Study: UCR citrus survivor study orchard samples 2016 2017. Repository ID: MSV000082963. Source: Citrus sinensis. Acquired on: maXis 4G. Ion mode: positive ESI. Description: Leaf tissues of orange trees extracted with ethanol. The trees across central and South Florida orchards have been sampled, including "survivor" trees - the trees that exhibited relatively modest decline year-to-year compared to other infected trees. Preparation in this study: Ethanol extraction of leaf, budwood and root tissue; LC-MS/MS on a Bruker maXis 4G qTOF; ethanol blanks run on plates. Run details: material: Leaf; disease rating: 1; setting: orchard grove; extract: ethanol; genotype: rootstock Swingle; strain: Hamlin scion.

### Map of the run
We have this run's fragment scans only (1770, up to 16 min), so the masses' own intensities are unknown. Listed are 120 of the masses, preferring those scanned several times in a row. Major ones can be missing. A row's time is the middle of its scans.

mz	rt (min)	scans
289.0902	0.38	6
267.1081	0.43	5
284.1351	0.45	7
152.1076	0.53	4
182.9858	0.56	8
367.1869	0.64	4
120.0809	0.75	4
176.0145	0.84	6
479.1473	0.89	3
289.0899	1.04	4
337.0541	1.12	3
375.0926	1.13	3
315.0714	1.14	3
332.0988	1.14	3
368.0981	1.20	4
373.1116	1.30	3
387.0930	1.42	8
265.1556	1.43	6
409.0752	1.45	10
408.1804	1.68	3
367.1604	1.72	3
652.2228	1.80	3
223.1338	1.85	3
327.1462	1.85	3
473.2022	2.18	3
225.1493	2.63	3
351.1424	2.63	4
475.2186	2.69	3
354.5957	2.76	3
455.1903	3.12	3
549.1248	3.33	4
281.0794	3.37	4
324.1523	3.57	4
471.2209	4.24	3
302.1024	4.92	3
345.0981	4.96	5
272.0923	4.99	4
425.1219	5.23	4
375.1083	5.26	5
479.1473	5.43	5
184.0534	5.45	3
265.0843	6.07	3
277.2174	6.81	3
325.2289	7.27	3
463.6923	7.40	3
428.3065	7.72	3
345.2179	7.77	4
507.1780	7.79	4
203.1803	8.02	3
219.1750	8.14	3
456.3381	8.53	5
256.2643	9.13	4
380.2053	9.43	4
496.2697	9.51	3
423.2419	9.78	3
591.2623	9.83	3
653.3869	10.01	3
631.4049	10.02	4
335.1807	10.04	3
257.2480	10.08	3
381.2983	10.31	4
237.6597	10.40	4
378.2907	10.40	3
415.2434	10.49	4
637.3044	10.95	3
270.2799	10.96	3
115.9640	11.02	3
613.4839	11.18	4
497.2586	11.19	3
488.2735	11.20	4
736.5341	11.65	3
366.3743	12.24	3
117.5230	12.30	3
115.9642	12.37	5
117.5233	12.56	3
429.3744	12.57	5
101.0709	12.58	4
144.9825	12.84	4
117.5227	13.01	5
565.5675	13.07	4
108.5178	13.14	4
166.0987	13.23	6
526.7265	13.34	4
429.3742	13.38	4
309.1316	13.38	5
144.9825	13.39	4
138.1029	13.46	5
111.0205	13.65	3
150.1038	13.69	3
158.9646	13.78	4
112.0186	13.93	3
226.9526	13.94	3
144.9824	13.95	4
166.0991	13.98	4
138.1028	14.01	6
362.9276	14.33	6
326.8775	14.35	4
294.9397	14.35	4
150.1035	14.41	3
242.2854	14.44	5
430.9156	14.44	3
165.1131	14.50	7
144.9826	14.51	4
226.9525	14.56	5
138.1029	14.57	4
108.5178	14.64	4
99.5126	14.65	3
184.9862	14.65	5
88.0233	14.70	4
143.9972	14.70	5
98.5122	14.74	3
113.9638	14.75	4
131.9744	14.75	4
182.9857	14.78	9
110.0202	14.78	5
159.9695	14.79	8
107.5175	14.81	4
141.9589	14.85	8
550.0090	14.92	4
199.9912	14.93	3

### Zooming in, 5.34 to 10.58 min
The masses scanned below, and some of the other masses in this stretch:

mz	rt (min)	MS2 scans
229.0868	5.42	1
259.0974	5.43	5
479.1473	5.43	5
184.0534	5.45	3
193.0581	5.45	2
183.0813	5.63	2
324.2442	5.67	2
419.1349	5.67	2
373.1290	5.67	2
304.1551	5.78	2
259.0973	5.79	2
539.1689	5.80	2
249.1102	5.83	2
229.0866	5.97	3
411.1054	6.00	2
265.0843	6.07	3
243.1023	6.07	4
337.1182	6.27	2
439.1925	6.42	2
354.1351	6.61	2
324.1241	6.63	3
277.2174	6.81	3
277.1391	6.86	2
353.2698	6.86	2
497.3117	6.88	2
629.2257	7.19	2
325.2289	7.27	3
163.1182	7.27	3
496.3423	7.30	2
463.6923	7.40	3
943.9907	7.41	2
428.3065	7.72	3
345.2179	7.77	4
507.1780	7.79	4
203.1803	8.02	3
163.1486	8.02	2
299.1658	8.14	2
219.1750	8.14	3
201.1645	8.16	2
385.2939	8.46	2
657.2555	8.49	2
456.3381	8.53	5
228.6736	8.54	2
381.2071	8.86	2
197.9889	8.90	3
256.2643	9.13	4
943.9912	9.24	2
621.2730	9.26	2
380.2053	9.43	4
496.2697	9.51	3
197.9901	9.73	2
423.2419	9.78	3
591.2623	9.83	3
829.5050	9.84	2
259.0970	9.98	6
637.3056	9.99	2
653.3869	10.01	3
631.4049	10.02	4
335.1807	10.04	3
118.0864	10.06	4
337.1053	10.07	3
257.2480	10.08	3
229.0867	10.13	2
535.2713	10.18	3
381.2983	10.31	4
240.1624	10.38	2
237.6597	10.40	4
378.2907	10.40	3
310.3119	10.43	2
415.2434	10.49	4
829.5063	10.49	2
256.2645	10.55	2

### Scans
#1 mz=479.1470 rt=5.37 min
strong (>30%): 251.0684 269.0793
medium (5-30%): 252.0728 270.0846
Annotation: The ion is C28H24NaO6+. (p = 0.99)

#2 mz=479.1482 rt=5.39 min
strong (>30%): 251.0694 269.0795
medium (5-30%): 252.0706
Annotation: The ion is C28H24NaO6+. (p = 0.99) Likely class: Coumarins and derivatives.

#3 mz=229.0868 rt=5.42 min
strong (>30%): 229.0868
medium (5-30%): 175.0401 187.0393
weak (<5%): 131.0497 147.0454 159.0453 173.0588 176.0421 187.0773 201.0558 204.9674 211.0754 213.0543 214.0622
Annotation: The ion is C14H13O3+. (p = 1.00).
Assigned peaks: m/z 131.0497 C9H7O+ (C5H6O2 lost); m/z 159.0453 C10H7O2+ (C4H6O lost); m/z 173.0588 C11H9O2+ (C3H4O lost); m/z 175.0401 C10H7O3+ (C4H6 lost); m/z 187.0393 C11H7O3+ (C3H6 lost); m/z 201.0558 C12H9O3+ (C2H4 lost); m/z 211.0754 C14H11O2+ (H2O lost); m/z 213.0543 C13H9O3+ (CH4 lost); m/z 229.0868 C14H13O3+ precursor

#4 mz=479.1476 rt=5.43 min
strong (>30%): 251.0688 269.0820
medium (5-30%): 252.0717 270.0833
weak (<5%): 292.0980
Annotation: The ion is C28H24NaO6+. (p = 0.99).
Assigned peaks: m/z 269.0820 C16H13O4+

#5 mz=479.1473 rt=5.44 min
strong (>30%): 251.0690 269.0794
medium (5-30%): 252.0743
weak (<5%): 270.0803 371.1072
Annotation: The ion is C28H24NaO6+. (p = 0.99).
Assigned peaks: m/z 371.1072 C27H15O2+

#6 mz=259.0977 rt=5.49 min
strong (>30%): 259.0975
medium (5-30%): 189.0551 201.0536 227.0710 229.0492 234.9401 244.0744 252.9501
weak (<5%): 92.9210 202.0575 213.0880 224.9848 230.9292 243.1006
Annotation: The ion is C15H15O4+. (p = 0.94).
Assigned peaks: m/z 189.0551 C11H9O3+ (C4H6O lost); m/z 201.0536 C12H9O3+ (C3H6O lost); m/z 227.0710 C14H11O3+ (CH4O lost); m/z 229.0492 C13H9O4+ (C2H6 lost); m/z 259.0975 C15H15O4+ precursor
Candidates for C15H14O4 [M+H]+, with the chance of each: 5-Methoxyseselin, COc1cc2c(c3oc(=O)ccc13)C=CC(C)(C)O2 (0.07); 4-methoxy-8,8-dimethylpyrano[2,3-f]chromen-2-one, COc1cc(=O)oc2c3c(ccc12)OC(C)(C)C=C3 (0.04); Luvangetin, COc1c2c(cc3ccc(=O)oc13)C=CC(C)(C)O2 (0.03); other (0.86)

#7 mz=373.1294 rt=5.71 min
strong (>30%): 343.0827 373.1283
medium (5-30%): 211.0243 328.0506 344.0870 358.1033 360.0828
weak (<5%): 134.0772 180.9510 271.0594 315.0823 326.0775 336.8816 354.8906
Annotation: Likely formula C20H20O7 ([M+H]+, ion C20H21O7+). (p = 0.94).
Assigned peaks: m/z 211.0243 C9H7O6+; m/z 271.0594 C15H11O5+; m/z 343.0827 C18H15O7+ (C2H6 lost); m/z 373.1283 C20H21O7+ precursor
Candidates for C20H20O7 [M+H]+, with the chance of each: Tangeritin, COc1ccc(-c2cc(=O)c3c(OC)c(OC)c(OC)c(OC)c3o2)cc1 (0.34); Auranetin, COc1ccc(-c2oc3c(OC)c(OC)c(OC)cc3c(=O)c2OC)cc1 (0.07); other (0.59)

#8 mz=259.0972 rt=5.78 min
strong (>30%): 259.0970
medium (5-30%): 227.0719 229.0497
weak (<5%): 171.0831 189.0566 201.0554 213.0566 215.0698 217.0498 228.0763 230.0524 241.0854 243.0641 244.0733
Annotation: The ion is C15H15O4+. (p = 1.00).
Assigned peaks: m/z 201.0554 C12H9O3+ (C3H6O lost); m/z 215.0698 C13H11O3+ (C2H4O lost); m/z 217.0498 C12H9O4+ (C3H6 lost); m/z 227.0719 C14H11O3+ (CH4O lost); m/z 229.0497 C13H9O4+ (C2H6 lost); m/z 241.0854 C15H13O3+ (H2O lost); m/z 243.0641 C14H11O4+ (CH4 lost); m/z 259.0970 C15H15O4+ precursor

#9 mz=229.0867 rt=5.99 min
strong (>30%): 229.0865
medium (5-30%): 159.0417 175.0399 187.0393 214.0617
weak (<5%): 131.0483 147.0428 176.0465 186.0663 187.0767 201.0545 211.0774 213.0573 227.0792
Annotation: The ion is C14H13O3+. (p = 1.00).
Assigned peaks: m/z 131.0483 C9H7O+ (C5H6O2 lost); m/z 147.0428 C9H7O2+ (C5H6O lost); m/z 175.0399 C10H7O3+ (C4H6 lost); m/z 187.0393 C11H7O3+ (C3H6 lost); m/z 187.0767 C12H11O2+ (C2H2O lost); m/z 201.0545 C12H9O3+ (C2H4 lost)

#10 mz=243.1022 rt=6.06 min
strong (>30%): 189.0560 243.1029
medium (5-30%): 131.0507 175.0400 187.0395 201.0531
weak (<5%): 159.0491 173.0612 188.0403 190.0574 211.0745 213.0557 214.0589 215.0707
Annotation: The ion is C15H15O3+. (p = 1.00).
Assigned peaks: m/z 175.0400 C10H7O3+ (C5H8 lost); m/z 187.0395 C11H7O3+ (C4H8 lost); m/z 189.0560 C11H9O3+ (C4H6 lost); m/z 201.0531 C12H9O3+ (C3H6 lost); m/z 211.0745 C14H11O2+ (CH4O lost); m/z 213.0557 C13H9O3+ (C2H6 lost); m/z 215.0707 C13H11O3+ (C2H4 lost); m/z 243.1029 C15H15O3+ precursor

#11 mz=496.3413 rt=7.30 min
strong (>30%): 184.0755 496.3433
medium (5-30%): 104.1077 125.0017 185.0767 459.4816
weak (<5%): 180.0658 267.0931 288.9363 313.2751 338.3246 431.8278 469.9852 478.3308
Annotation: The ion is C24H51NO7P+. (p = 0.99).
Assigned peaks: m/z 104.1077 C5H14NO+; m/z 180.0658 C9H10NO3+; m/z 184.0755 C12H10NO+; m/z 313.2751 C19H37O3+; m/z 478.3308 C24H49NO6P+ (H2O lost); m/z 496.3433 C24H51NO7P+ precursor

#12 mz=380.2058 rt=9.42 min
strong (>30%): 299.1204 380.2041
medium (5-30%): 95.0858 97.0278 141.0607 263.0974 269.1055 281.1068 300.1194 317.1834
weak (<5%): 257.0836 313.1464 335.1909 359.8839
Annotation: Tentative composition C20H30NO6+.

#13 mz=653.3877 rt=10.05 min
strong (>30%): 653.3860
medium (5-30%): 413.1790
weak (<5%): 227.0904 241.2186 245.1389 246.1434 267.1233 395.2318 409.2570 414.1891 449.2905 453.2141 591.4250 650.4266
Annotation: Likely formula C33H58O11 ([M+Na]+, ion C33H58NaO11+). (p = 0.85).
Assigned peaks: m/z 245.1389 C12H21O5+; m/z 267.1233 C14H19O5+; m/z 653.3860 C33H58NaO11+ precursor

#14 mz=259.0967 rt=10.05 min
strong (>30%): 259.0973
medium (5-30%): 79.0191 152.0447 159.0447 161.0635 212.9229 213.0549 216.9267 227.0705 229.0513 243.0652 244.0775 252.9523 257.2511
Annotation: The ion is C15H15O4+.

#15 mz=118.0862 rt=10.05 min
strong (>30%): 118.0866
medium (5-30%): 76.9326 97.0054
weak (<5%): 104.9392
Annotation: The ion is C5H12NO2+. A better scan would help confirm this.

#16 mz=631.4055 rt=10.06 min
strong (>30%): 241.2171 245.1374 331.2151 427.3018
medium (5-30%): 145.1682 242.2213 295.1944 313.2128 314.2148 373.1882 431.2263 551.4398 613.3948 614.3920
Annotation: Appears at about the same time as scan 13, and the two masses fit one molecule, C33H58O11, as [M+Na]+ there and [M+H]+ here. The ion is then C33H59O11+.
Assigned peaks: m/z 241.2171 C15H29O2+; m/z 245.1374 C12H21O5+; m/z 373.1882 C18H29O8+; m/z 427.3018 C24H43O6+; m/z 431.2263 C21H35O9+; m/z 613.3948 C33H57O10+ (H2O lost)

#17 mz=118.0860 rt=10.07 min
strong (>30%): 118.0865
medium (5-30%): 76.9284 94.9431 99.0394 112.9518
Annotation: The ion is C5H12NO2+.

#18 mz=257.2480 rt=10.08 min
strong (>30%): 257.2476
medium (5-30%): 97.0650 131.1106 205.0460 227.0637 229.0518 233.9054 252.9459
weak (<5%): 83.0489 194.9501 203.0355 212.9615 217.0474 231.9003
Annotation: Tentative composition C16H33O2+. A better scan would help confirm this.

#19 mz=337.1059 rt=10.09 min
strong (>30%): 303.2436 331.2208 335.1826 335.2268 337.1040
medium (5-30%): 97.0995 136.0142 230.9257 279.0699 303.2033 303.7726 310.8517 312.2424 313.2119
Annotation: Tentative composition C18H18NaO5+. A better scan would help confirm this. Much of the strong signal is not assigned to this ion.

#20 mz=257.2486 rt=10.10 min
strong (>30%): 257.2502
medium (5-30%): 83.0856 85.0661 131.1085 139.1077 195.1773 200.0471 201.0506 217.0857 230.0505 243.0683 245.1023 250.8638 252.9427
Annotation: By mass alone: 85.0661 C5H9O+, 83.0856 C6H11+. No confident formula. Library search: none.

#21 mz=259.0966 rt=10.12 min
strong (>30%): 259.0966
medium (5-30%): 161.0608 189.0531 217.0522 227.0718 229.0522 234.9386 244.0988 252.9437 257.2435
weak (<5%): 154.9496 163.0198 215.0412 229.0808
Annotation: Tentative composition C15H15O4+.

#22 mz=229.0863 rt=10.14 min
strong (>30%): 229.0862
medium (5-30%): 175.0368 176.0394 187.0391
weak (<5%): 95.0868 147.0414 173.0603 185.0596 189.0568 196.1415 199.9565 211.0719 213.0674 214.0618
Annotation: Likely formula C14H12O3 ([M+H]+, ion C14H13O3+).

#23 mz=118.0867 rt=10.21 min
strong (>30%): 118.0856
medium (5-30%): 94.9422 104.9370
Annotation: Tentative composition C5H12NO2+.

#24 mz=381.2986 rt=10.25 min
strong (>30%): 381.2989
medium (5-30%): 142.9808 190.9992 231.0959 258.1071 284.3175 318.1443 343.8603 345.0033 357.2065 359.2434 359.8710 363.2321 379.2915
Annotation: Tentative composition C23H41O4+. A better scan would help confirm this.

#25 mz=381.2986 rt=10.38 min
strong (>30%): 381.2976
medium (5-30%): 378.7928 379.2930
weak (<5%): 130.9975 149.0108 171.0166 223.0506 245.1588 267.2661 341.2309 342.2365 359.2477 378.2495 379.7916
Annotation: The ion is C21H42NaO4+. This ion alone may not settle the call.

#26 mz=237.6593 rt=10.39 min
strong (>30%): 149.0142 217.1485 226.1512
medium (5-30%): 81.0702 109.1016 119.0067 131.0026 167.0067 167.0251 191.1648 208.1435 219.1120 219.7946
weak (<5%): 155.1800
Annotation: No confident formula. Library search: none.

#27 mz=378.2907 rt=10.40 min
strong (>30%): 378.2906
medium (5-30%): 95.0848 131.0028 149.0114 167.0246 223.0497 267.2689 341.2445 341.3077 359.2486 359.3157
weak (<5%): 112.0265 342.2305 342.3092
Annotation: No confident formula. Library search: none.

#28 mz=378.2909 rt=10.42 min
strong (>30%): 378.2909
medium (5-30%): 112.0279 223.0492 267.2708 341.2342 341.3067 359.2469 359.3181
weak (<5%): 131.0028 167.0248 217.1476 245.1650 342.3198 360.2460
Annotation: No confident formula. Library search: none.

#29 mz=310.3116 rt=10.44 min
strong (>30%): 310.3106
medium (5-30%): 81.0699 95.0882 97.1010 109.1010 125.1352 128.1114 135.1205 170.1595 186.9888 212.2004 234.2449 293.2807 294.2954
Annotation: Tentative composition C20H40NO+.

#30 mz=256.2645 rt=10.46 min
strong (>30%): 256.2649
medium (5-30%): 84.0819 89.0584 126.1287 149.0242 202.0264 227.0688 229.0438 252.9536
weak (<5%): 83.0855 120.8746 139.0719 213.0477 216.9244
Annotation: Tentative composition C16H34NO+. A better scan would help confirm this.

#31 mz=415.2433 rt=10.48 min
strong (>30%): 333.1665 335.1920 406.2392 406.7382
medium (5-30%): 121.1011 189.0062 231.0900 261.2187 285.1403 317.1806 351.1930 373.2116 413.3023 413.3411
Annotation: By mass alone: 121.1011 C9H13+. No confident formula. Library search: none.

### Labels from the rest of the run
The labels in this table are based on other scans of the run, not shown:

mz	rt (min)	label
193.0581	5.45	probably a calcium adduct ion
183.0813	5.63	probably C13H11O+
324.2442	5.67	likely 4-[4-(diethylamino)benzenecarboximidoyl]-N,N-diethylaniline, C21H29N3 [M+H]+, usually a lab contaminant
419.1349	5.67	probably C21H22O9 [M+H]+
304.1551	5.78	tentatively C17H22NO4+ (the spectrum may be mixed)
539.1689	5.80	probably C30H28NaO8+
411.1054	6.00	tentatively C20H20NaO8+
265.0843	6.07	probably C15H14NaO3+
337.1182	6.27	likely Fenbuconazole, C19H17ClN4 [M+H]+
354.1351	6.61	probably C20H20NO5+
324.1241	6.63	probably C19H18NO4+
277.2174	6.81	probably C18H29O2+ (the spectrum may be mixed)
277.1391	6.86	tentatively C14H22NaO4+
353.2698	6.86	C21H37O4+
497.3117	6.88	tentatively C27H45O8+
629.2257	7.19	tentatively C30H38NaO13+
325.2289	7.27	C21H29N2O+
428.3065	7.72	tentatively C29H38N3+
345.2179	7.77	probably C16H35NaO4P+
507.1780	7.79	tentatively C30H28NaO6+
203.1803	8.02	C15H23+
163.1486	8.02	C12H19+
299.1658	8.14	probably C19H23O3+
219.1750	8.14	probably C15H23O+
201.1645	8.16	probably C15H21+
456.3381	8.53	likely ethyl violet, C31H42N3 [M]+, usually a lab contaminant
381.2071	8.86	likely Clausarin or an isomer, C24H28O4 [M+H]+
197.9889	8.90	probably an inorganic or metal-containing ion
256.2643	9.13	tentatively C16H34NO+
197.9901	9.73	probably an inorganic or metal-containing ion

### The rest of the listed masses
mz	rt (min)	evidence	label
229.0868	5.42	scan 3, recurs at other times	C14H13O3+ (perhaps background, or a peak's tail)
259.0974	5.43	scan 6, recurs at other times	C15H15O4+ (perhaps background, or a peak's tail)
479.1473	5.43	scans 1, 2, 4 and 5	C28H24NaO6+
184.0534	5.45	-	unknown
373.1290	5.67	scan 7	probably C20H20O7 [M+H]+
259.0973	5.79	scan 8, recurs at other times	C15H15O4+ (perhaps background, or a peak's tail)
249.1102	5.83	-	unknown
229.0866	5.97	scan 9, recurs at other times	C14H13O3+ (perhaps background, or a peak's tail)
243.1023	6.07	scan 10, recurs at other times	C15H15O3+ (perhaps background, or a peak's tail)
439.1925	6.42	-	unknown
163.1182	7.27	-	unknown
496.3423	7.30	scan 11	C24H51NO7P+
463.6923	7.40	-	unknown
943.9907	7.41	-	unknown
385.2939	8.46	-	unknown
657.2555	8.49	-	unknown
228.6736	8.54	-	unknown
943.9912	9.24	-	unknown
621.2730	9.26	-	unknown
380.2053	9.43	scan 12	tentatively C20H30NO6+
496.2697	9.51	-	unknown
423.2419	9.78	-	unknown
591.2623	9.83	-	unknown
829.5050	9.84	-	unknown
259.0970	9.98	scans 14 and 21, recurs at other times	probably C15H15O4+ (perhaps background, or a peak's tail)
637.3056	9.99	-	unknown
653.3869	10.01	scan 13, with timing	probably [M+Na]+ of the molecule that gives 631.4049 (C33H58O11)
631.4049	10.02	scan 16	probably C33H58O11 [M+H]+
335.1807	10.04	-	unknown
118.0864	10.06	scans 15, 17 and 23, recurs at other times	probably C5H12NO2+ (perhaps background, or a peak's tail)
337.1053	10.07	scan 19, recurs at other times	tentatively C18H18NaO5+ (the spectrum may be mixed) (perhaps background, or a peak's tail)
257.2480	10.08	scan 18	tentatively C16H33O2+
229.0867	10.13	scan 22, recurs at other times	probably C14H12O3 [M+H]+ (perhaps background, or a peak's tail)
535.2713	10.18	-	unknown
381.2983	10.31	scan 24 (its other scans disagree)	tentatively C23H41O4+
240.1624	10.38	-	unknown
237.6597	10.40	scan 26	unknown
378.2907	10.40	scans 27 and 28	unknown
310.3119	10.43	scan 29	tentatively C20H40NO+
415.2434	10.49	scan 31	unknown
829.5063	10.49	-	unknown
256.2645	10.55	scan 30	tentatively C16H34NO+

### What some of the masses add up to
- At 10.02 min, 2 masses probably come from one molecule, C33H58O11: 631.4049 [M+H]+ and 653.3869 [M+Na]+.